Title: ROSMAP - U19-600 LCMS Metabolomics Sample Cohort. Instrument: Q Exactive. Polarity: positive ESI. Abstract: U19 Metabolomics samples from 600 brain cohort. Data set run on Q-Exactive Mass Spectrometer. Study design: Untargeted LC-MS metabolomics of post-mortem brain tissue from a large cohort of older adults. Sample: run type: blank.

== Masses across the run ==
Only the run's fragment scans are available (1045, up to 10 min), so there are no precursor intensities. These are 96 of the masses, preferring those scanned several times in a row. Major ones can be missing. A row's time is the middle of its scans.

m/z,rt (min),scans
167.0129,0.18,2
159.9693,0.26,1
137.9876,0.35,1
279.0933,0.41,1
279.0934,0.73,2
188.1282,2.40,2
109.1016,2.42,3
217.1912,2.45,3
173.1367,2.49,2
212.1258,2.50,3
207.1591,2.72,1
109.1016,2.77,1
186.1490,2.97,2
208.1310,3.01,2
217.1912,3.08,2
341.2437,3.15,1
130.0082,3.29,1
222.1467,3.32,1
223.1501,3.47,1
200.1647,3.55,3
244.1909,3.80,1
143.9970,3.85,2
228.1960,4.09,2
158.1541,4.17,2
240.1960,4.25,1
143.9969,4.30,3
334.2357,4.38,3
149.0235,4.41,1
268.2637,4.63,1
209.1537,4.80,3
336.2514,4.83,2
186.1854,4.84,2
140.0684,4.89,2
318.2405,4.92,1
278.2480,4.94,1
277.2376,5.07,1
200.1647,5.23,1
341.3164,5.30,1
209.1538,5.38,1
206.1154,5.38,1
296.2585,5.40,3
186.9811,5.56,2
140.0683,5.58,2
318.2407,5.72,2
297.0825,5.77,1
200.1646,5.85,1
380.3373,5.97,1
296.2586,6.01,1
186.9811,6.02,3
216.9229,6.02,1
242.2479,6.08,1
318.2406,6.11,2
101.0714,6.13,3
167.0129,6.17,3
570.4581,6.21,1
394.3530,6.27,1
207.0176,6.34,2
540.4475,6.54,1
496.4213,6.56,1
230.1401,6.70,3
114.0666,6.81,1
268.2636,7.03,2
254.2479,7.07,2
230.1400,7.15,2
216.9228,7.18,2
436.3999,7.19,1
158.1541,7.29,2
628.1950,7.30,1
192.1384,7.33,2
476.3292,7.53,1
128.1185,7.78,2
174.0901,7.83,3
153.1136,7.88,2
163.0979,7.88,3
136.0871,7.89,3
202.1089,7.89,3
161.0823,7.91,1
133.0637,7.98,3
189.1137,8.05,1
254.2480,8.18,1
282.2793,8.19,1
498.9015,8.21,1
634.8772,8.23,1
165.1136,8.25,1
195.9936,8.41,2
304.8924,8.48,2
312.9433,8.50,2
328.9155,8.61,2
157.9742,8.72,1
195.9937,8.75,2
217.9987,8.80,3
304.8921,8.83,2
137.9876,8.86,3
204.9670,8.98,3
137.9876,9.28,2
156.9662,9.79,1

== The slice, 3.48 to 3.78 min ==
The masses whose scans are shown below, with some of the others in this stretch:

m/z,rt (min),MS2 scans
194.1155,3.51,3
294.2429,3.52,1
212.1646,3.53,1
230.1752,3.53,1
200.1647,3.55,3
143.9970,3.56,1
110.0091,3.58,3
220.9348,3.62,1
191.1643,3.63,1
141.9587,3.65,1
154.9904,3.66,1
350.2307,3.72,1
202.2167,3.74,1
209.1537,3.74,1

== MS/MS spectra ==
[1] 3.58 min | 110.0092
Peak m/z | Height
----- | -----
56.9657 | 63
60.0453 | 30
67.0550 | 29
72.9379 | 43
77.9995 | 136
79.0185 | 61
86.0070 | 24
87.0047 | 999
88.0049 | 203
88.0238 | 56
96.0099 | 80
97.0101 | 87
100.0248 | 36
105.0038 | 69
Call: Reads as magnesium adduct ion (MgC3H4NO2+). (p = 0.94)

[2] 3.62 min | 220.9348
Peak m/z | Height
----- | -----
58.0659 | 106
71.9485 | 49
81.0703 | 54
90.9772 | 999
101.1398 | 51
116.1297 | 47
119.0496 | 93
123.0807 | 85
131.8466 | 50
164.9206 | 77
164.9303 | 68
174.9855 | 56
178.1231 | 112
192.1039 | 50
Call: Reads as inorganic or metal-containing ion. A better scan would help confirm this. (p = 0.78)

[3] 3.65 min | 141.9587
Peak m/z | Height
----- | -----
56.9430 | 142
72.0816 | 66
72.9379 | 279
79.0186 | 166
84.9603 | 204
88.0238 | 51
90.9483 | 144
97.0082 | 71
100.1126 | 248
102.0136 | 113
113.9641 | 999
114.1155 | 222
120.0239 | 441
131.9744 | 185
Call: Reads as inorganic or metal-containing ion. (p = 0.80)

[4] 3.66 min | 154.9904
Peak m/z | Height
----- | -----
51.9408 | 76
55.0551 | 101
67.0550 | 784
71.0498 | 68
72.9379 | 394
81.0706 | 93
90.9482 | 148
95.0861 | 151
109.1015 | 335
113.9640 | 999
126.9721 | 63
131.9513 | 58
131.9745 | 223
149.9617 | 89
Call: Reads as iron adduct ion (FeC4H7N2O+). (p = 0.94)

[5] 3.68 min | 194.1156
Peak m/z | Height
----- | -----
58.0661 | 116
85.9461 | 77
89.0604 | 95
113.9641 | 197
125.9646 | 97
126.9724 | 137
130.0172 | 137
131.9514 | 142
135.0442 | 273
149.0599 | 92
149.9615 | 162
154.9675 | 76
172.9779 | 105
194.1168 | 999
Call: Reads as inorganic or metal-containing ion. A better scan would help confirm this. (p = 0.77)

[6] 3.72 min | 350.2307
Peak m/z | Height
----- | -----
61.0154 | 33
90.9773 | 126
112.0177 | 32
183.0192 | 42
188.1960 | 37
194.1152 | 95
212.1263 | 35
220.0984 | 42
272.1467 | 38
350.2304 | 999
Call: Ion formula probably C18H33NNaO4+.

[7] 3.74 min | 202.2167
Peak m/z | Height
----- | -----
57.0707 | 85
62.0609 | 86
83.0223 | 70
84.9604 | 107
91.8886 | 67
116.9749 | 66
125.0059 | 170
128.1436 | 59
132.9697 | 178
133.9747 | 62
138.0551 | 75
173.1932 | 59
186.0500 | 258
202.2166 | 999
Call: Ion formula probably C12H28NO+.

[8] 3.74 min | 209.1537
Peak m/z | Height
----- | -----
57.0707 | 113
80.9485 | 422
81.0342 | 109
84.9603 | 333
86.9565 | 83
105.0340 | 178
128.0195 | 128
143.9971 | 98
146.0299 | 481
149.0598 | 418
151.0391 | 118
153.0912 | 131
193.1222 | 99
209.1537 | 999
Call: Ion formula C13H21O2+; adduct and structure open. A better scan would help confirm this. Some main peaks are unassigned, so the spectrum may be mixed.

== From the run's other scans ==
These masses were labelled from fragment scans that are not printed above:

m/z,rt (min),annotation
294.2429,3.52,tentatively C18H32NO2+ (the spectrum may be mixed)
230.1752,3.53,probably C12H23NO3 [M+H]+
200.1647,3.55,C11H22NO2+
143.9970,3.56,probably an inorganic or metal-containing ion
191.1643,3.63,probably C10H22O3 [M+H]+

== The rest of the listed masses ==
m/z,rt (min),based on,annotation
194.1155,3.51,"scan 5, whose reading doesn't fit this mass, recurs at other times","no label (perhaps background, or a peak's tail)"
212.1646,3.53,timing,probably [M+H-H2O]+ of the molecule that gives 230.1752 (C12H23NO3)
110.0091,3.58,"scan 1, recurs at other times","probably a magnesium adduct ion (perhaps background, or a peak's tail)"
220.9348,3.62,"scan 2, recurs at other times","probably an inorganic or metal-containing ion (perhaps background, or a peak's tail)"
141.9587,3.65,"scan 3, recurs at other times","probably an inorganic or metal-containing ion (perhaps background, or a peak's tail)"
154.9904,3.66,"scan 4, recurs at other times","probably an iron adduct ion (perhaps background, or a peak's tail)"
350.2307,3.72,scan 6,tentatively C18H33NNaO4+
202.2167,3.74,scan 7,tentatively C12H28NO+
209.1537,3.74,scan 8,probably C13H21O2+ (the spectrum may be mixed)

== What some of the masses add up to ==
- At 3.53 min, 2 masses probably come from one molecule, C12H23NO3: 230.1752 [M+H]+ and 212.1646 [M+H-H2O]+.